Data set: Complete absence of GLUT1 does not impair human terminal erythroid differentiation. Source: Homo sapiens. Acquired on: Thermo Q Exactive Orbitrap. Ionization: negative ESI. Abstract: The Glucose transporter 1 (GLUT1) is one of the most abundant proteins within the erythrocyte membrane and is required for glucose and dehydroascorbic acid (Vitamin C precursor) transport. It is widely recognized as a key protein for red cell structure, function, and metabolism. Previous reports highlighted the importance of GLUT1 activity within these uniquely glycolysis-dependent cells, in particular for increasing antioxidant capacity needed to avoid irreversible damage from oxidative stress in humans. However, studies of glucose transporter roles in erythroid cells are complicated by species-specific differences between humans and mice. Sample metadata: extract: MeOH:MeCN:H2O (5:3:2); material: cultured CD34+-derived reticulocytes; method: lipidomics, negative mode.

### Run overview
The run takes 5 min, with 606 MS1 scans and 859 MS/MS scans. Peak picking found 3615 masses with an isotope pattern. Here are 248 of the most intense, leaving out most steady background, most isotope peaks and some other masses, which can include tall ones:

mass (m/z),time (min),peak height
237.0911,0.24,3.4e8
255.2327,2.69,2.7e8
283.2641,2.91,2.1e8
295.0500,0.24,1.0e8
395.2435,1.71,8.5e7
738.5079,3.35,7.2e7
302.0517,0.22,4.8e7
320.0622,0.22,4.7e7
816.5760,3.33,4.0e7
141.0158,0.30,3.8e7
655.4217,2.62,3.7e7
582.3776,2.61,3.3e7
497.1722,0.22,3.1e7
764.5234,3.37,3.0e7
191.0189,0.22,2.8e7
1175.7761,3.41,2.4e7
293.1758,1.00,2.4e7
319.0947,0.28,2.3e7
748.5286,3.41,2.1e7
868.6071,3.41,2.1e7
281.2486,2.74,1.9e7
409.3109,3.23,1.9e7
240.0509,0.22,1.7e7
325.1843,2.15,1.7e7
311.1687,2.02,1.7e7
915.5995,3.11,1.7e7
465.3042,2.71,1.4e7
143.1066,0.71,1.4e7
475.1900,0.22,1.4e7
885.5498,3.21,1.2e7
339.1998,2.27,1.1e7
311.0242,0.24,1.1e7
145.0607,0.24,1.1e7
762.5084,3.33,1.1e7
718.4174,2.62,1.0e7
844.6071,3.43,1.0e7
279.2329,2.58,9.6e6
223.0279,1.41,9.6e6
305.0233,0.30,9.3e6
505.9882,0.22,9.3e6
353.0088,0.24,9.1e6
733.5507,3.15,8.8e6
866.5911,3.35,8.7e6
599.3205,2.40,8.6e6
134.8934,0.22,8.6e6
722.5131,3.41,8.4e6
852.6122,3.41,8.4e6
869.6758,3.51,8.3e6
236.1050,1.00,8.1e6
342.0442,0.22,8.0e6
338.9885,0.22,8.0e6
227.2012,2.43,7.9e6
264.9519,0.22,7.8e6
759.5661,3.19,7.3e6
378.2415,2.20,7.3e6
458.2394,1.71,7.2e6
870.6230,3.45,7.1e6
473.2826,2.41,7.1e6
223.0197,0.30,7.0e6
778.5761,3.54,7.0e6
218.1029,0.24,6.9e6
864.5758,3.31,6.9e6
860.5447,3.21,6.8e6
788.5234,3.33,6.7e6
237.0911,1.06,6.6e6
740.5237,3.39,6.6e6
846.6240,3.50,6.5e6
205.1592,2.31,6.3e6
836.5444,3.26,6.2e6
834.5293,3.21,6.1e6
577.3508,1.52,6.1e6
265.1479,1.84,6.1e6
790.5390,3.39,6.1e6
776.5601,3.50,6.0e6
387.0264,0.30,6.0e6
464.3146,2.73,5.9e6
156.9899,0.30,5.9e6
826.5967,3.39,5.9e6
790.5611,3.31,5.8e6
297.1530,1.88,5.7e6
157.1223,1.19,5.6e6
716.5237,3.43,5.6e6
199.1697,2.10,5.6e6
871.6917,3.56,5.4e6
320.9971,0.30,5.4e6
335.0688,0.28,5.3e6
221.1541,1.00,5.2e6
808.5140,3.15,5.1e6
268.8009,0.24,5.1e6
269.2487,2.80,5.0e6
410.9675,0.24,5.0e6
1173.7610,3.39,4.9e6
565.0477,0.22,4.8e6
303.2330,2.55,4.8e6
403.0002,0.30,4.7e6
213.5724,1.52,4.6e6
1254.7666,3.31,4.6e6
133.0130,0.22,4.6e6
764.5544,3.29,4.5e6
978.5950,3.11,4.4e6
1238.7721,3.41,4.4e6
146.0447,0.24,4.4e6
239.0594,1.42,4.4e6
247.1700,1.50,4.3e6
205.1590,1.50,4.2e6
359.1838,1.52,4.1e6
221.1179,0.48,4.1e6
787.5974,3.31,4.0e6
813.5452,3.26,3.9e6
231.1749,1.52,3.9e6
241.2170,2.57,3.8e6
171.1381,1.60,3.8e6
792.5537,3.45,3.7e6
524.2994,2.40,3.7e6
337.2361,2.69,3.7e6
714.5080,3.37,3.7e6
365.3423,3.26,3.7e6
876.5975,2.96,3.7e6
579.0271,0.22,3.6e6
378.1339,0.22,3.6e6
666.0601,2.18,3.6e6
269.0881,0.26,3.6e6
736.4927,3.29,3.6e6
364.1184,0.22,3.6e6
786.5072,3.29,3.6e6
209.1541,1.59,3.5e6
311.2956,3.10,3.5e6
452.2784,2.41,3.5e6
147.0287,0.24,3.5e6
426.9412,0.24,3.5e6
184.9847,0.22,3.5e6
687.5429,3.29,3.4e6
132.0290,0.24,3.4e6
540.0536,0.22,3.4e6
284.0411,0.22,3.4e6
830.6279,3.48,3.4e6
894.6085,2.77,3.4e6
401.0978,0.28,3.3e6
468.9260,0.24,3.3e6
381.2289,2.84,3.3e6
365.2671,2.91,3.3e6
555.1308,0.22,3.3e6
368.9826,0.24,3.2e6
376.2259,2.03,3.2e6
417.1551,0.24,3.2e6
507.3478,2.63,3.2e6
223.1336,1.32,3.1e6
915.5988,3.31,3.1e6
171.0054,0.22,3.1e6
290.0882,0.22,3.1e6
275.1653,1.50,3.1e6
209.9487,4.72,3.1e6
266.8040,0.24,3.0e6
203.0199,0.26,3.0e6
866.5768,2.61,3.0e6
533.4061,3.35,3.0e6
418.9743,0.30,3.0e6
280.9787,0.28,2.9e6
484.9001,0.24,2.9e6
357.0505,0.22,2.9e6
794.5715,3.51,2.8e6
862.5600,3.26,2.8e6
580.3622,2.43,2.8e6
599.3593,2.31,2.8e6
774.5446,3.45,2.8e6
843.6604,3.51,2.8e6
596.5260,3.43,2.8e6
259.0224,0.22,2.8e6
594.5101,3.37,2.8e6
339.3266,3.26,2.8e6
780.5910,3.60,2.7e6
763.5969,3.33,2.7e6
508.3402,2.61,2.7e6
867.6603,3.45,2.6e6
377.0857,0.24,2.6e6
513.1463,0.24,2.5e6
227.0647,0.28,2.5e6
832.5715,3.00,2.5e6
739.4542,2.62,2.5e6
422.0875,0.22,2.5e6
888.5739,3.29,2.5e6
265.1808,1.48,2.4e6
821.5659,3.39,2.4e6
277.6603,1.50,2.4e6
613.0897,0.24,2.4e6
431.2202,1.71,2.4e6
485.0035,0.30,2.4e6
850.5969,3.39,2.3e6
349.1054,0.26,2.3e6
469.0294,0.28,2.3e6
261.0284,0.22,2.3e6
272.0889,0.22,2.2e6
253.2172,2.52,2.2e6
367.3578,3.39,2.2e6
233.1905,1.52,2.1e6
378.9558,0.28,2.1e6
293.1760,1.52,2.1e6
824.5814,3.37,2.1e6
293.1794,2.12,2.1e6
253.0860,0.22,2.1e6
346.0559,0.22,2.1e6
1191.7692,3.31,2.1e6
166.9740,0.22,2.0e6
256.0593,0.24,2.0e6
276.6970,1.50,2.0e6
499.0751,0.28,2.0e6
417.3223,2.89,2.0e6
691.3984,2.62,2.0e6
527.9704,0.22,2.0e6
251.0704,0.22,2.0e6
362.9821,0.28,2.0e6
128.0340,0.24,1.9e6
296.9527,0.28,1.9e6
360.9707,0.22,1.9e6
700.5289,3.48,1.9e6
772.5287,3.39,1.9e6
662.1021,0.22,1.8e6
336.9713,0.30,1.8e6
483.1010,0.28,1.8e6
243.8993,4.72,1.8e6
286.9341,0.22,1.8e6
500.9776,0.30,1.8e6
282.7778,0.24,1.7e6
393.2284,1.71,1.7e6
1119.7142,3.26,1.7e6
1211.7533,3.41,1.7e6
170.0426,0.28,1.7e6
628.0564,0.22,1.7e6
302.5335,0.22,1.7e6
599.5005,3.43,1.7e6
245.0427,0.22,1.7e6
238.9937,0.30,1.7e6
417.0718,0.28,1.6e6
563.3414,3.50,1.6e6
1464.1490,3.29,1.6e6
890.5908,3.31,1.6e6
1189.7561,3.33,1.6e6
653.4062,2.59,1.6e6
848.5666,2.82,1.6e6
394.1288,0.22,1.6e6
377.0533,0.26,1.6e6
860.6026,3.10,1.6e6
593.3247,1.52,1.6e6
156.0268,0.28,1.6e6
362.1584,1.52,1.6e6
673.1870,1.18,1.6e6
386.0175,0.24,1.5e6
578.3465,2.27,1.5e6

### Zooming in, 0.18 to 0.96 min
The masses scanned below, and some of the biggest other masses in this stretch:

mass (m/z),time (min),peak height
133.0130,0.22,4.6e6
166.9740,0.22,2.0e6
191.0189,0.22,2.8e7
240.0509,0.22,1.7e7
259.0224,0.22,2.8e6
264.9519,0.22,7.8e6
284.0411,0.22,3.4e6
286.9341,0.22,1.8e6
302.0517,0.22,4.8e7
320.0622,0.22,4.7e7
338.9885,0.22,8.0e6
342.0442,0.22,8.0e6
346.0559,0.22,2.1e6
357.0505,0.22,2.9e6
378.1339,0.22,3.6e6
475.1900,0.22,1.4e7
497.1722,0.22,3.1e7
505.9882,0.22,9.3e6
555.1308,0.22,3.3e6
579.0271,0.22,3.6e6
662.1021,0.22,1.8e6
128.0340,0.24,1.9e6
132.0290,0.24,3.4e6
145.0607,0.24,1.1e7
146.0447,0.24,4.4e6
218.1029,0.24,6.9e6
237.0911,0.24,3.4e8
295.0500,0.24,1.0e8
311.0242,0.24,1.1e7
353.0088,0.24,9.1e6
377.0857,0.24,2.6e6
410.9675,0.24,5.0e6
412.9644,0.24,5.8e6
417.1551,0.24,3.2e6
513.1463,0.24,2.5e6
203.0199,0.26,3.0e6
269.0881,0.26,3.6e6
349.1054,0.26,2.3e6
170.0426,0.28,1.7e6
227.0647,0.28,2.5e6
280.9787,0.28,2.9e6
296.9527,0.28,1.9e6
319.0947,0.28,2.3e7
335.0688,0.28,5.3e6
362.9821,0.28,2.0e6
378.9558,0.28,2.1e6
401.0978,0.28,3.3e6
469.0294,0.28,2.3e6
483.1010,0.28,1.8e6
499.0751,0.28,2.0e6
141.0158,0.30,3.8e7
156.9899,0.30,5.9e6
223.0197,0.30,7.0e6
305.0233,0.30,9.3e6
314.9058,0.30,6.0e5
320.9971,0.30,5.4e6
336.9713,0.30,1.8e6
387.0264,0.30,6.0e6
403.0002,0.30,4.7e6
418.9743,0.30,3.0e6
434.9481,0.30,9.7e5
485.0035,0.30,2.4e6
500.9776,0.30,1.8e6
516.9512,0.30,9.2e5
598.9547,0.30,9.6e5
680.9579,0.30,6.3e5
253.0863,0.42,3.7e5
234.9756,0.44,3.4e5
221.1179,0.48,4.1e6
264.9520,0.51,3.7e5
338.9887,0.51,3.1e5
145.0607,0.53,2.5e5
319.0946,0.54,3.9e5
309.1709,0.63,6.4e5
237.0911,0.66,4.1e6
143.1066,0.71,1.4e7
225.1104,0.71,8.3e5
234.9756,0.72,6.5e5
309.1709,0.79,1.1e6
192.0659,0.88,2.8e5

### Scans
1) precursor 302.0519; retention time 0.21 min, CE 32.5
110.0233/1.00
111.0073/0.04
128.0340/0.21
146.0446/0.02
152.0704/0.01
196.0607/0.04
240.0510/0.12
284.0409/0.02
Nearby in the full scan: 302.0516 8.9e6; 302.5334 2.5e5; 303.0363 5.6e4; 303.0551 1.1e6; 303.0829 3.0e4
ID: Ion formula C11H12NO9-; adduct and structure open. This ion alone may not settle the call.

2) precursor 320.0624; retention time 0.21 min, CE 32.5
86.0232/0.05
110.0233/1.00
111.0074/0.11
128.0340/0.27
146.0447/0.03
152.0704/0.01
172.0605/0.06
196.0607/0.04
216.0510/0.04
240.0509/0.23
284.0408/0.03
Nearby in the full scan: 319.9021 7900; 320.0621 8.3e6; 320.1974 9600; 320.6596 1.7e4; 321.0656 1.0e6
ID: Best ion formula, uncertain: C11H14NO10-. This ion alone may not settle the call.

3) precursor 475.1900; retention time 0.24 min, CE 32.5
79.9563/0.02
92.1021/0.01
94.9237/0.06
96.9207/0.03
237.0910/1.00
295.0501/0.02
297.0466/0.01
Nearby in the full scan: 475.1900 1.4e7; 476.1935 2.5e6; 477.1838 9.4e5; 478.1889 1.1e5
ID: Best ion formula, uncertain: C16H35N4O8S2-. This ion alone may not settle the call.

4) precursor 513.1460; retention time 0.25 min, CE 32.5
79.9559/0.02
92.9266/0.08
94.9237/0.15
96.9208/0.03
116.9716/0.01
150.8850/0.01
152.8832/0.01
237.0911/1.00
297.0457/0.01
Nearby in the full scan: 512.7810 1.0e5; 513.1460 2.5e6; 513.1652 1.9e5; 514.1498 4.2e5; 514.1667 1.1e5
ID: Candidate ion formulas, none certain: C19H29O16- 0.78. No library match.

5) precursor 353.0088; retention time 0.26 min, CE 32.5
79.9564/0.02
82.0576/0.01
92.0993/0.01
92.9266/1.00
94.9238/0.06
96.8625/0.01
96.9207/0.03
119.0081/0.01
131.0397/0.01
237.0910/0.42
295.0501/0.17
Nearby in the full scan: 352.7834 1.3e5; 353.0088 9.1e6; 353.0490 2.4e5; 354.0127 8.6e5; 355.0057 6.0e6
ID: Reads as inorganic or metal-containing ion.

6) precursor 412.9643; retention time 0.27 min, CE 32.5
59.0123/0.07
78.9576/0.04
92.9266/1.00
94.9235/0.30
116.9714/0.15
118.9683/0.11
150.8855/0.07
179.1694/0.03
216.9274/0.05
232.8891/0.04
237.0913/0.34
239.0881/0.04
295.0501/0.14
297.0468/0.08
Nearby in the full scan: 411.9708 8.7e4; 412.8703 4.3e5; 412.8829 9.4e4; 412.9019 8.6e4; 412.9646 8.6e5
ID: Reads as inorganic or metal-containing ion.

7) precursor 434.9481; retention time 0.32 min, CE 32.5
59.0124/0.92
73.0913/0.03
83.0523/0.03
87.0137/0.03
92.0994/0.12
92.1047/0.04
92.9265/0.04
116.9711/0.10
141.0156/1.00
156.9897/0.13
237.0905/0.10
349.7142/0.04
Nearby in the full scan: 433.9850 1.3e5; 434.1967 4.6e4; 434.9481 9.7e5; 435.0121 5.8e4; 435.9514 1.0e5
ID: Likely salt cluster ion: C8H15O12PNaK2-.

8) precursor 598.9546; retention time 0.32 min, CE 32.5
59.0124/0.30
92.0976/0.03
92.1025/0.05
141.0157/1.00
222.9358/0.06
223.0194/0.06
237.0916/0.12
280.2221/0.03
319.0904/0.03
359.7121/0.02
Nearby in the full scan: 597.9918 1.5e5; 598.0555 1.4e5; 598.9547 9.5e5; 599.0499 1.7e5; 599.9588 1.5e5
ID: Likely salt cluster ion: C12H21O16PNa3K2-.

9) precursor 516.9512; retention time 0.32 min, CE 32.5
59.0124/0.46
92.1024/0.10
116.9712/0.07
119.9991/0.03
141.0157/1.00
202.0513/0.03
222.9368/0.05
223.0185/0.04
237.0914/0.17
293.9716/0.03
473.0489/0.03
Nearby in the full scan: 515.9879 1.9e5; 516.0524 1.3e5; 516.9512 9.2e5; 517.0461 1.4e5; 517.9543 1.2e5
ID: Likely salt cluster ion: C10H18O14PNa2K2-.

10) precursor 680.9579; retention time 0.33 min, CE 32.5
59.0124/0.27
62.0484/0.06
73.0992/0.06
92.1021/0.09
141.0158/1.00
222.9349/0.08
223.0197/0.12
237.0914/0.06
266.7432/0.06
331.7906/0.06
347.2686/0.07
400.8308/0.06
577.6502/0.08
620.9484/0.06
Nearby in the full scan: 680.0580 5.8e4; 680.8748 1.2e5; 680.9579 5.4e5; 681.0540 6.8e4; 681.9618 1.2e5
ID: Likely salt cluster ion: C14H24O18PNa4K2-.

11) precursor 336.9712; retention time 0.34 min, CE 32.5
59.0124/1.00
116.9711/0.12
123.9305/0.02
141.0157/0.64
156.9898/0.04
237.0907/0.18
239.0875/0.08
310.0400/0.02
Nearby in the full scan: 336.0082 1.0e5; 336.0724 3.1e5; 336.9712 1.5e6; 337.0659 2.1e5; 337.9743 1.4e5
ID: Likely salt cluster ion: C8H12O8NaK2-.

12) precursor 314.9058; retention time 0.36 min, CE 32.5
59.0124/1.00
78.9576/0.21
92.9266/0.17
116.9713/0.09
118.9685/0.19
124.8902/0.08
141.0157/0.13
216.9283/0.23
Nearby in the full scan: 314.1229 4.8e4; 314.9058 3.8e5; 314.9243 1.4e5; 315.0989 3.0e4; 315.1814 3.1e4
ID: Reads as inorganic or metal-containing ion.

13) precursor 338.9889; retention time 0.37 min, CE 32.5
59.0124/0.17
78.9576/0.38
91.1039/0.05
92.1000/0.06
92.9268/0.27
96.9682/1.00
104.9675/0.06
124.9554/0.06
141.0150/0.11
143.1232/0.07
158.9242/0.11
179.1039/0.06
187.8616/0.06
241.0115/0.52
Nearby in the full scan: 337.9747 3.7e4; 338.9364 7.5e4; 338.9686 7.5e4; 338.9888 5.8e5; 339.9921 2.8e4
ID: Ion formula C6H13O12P2-; adduct and structure open.

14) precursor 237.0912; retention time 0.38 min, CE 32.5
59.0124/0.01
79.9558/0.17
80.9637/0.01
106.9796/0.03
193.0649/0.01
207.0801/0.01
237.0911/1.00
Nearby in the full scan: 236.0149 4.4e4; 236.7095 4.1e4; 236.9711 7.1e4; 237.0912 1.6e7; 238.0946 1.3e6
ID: Ion formula C8H17N2O4S-; adduct and structure open. A better scan would help confirm this.

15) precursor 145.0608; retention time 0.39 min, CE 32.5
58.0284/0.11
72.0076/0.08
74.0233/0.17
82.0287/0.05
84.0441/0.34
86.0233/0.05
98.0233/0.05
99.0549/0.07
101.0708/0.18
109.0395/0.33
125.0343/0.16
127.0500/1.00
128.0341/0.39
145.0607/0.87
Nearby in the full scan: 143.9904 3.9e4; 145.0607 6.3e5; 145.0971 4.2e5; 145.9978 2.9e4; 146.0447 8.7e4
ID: Precursor loses NH3 to 128.0341, H2O to 127.0500, 2 H2O to 109.0395, CO2 to 101.0708. No confident formula. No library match.

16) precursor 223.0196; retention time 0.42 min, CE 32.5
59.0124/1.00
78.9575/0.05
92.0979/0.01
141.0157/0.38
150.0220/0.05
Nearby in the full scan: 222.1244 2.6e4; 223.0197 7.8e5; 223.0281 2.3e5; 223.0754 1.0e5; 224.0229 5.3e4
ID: Likely salt cluster ion: C6H9O6Na2-.

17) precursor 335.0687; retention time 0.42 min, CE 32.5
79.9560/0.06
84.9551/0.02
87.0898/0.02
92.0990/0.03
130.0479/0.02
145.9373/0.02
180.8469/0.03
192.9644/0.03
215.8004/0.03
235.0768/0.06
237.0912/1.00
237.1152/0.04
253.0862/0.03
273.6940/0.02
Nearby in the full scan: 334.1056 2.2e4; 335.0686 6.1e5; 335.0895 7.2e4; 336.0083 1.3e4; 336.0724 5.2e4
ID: Precursor loses H3PO4 to 237.0912. Candidate ion formulas, none certain: C16H16O6P- 0.54. Top candidate: [M-H]- of C16H17O6P. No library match.

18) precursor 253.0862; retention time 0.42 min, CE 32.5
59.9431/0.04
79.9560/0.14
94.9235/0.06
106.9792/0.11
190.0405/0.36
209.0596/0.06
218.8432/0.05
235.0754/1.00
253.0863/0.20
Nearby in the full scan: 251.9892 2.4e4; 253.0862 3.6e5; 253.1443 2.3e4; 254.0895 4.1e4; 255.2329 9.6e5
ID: Precursor loses H2O to 235.0754. Candidate ion formulas, none certain: C8H17N2O5S- 0.59. Top candidate: [M-H]- of C8H18N2O5S. If C8H17N2O5S-: fragment formulas: 235.0754 C8H15N2O4S-, 209.0596 C6H13N2O4S-. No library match.

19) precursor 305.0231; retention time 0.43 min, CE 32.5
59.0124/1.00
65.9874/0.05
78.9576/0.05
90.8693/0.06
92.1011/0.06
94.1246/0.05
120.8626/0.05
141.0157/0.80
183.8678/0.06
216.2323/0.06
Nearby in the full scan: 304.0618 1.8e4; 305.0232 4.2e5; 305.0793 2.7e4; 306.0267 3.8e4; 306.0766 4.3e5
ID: Likely salt cluster ion: C8H12O8Na3-. A better scan would help confirm this.

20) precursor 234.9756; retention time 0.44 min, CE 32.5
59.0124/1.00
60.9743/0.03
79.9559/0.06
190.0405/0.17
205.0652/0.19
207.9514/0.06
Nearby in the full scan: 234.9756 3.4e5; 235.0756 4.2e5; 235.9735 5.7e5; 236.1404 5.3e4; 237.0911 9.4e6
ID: Reads as inorganic or metal-containing ion. A better scan would help confirm this. The spectrum may be mixed.

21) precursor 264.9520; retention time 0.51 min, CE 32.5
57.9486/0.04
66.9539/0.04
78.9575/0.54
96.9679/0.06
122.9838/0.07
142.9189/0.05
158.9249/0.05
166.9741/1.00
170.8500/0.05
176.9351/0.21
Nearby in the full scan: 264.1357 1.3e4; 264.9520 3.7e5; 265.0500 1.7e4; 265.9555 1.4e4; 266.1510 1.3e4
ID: Likely 2,3-Bisphosphoglyceric acid, O=C(O)C(COP(=O)(O)O)OP(=O)(O)O (C3H8O10P2, [M-H]-).
Candidates for C3H8O10P2 [M-H]-, with the chance of each:
  2,3-Bisphosphoglyceric acid, O=C(O)C(COP(=O)(O)O)OP(=O)(O)O 81%
  O=C(O)C(CO)OP(=O)(O)OP(=O)(O)O 3%
  something else 16%
Assigned peaks:
  176.9351 H3O7P2- (C3H4O3 lost)
  166.9741 C3H4O6P- (H3PO4 lost)
  158.9249 HO6P2-

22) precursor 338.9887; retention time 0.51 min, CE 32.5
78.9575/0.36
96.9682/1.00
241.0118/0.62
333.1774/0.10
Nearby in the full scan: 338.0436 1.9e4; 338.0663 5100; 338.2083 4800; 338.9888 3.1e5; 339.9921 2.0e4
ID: Ion formula C6H13O12P2-; adduct and structure open.

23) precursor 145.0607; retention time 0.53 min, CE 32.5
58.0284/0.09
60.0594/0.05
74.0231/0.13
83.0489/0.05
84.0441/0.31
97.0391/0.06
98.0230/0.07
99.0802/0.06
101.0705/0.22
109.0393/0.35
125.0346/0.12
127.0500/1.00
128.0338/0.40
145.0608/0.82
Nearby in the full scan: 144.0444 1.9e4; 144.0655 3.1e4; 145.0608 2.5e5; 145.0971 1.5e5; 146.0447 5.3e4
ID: Precursor loses NH3 to 128.0338, H2O to 127.0500, 2 H2O to 109.0393, CO2 to 101.0705. No confident formula. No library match.

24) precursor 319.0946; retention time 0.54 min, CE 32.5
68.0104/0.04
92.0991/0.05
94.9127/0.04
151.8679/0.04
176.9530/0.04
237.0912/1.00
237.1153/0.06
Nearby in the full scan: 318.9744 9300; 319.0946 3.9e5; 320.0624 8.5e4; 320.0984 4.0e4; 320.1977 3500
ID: Candidate ion formulas, none certain: C18H14F3O2- 0.99. Top candidate: [M-H]- of C18H15F3O2. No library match.

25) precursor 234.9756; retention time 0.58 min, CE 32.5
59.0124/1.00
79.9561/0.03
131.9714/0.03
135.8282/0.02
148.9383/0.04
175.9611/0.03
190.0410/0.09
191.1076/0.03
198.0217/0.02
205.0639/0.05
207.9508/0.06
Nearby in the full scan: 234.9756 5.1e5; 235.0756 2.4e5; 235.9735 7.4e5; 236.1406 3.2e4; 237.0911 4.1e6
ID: Reads as inorganic or metal-containing ion. A better scan would help confirm this.

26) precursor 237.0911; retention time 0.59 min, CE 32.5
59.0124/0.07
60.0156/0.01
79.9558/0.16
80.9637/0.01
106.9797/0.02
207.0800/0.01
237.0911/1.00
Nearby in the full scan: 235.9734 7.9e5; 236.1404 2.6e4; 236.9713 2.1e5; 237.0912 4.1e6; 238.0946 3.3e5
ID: Likely 4-(2-Hydroxyethyl)-1-piperazineethanesulfonic acid, O=S(=O)(O)CCN1CCN(CCO)CC1 (C8H18N2O4S, [M-H]-).

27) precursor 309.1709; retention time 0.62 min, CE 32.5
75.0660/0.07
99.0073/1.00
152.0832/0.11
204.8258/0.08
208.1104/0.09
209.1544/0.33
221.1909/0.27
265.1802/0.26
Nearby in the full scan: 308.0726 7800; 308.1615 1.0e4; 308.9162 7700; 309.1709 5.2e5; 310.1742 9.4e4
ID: Ion formula C17H25O5-; adduct and structure open.

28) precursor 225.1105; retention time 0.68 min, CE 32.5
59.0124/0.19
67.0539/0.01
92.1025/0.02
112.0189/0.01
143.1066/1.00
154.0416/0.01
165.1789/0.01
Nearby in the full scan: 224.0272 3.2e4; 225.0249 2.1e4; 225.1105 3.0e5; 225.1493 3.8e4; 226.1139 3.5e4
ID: Best ion formula, uncertain: C10H18NaO4-. This ion alone may not settle the call.
Assigned peaks:
  143.1066 C8H15O2- (C2H3NaO2 lost)

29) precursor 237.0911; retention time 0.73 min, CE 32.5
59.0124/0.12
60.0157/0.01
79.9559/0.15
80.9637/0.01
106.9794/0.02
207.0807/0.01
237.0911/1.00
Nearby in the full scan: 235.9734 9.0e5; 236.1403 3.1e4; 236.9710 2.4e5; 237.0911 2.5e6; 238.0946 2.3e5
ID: Likely 4-(2-Hydroxyethyl)-1-piperazineethanesulfonic acid, O=S(=O)(O)CCN1CCN(CCO)CC1 (C8H18N2O4S, [M-H]-).

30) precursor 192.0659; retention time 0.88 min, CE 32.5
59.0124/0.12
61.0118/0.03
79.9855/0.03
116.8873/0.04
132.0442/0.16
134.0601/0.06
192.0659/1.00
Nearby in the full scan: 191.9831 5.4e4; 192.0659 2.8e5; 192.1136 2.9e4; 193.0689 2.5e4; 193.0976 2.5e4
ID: Best ion formula, uncertain: C10H10NO3-.

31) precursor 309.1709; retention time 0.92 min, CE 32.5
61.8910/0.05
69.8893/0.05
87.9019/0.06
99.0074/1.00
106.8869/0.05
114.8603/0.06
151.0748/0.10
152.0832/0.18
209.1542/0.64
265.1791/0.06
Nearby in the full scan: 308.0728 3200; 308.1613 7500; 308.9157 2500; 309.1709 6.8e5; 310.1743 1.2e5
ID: Ion formula C17H25O5-; adduct and structure open. A better scan would help confirm this.

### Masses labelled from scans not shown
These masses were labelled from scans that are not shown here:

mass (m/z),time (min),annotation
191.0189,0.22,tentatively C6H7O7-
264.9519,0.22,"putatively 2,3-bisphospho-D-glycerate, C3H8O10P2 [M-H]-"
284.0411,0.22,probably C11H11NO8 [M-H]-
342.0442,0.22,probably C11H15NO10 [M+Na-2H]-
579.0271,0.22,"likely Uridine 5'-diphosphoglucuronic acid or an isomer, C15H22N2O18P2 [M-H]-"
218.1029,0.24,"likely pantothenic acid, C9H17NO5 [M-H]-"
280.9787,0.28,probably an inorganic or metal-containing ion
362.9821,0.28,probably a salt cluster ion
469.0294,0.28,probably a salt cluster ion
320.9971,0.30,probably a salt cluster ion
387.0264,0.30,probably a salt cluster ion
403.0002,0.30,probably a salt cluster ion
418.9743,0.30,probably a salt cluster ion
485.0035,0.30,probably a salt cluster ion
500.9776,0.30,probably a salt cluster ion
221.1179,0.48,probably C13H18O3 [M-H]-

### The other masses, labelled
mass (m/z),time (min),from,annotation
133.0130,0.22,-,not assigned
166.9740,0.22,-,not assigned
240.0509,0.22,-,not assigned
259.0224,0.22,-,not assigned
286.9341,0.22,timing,"probably [M+Na-2H]- of the molecule that gives 264.9519 (putatively 2,3-bisphospho-D-glycerate)"
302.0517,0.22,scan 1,probably C11H12NO9-
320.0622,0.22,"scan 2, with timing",probably [M-H]- of the molecule that gives 342.0442 (C11H15NO10)
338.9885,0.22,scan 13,probably C6H13O12P2-
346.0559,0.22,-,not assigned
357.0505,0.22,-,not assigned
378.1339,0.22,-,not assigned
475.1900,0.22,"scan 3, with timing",probably [2M-H]- of the molecule that gives 237.0911 (C8H18N2O4S)
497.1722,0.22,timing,probably [2M+Na-2H]- of the molecule that gives 237.0911 (C8H18N2O4S)
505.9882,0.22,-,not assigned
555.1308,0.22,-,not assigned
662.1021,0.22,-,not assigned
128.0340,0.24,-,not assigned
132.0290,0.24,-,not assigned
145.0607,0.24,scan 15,not assigned
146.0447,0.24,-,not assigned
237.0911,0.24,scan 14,"probably C8H17N2O4S-, which with 475.1900 and 497.1722 fits [M-H]- of C8H18N2O4S"
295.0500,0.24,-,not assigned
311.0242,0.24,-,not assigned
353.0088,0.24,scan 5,probably an inorganic or metal-containing ion
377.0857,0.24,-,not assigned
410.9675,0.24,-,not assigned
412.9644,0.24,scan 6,probably an inorganic or metal-containing ion
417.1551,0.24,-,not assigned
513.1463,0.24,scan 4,not assigned
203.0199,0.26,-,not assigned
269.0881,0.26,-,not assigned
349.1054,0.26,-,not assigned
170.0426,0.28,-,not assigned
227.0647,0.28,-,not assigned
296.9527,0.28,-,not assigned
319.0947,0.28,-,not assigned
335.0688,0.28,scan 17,not assigned
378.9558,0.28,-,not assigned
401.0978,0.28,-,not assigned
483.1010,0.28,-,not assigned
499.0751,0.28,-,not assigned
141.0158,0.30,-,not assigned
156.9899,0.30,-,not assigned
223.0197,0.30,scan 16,probably a salt cluster ion
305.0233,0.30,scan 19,probably a salt cluster ion
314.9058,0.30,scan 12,probably an inorganic or metal-containing ion
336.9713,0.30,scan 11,probably a salt cluster ion
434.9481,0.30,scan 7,probably a salt cluster ion
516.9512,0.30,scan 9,probably a salt cluster ion
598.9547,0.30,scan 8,probably a salt cluster ion
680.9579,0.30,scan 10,probably a salt cluster ion
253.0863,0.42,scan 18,not assigned
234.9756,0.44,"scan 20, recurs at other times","probably an inorganic or metal-containing ion (perhaps background, or a peak's tail)"
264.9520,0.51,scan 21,"likely 2,3-Bisphosphoglyceric acid, C3H8O10P2 [M-H]-"
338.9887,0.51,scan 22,probably C6H13O12P2-
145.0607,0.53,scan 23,not assigned
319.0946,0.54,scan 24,not assigned
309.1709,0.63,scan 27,probably C17H25O5-
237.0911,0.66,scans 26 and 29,"likely 4-(2-Hydroxyethyl)-1-piperazineethanesulfonic acid, C8H18N2O4S [M-H]-, usually a lab contaminant"
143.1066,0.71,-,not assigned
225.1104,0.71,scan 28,tentatively C10H18NaO4-
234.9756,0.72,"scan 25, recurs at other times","probably an inorganic or metal-containing ion (perhaps background, or a peak's tail)"
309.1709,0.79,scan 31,probably C17H25O5-
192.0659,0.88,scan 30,tentatively C10H10NO3-

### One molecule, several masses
- At 0.22 min, 2 masses probably come from one molecule, putatively 2,3-bisphospho-D-glycerate (C3H8O10P2): 264.9519 [M-H]- and 286.9341 [M+Na-2H]-.
- At 0.22 min, 2 masses probably come from one molecule, C11H15NO10: 342.0442 [M+Na-2H]- and 320.0622 [M-H]-.
- At 0.24 min, 3 masses probably come from one molecule, C8H18N2O4S: 237.0911 [M-H]-, 475.1900 [2M-H]- and 497.1722 [2M+Na-2H]-.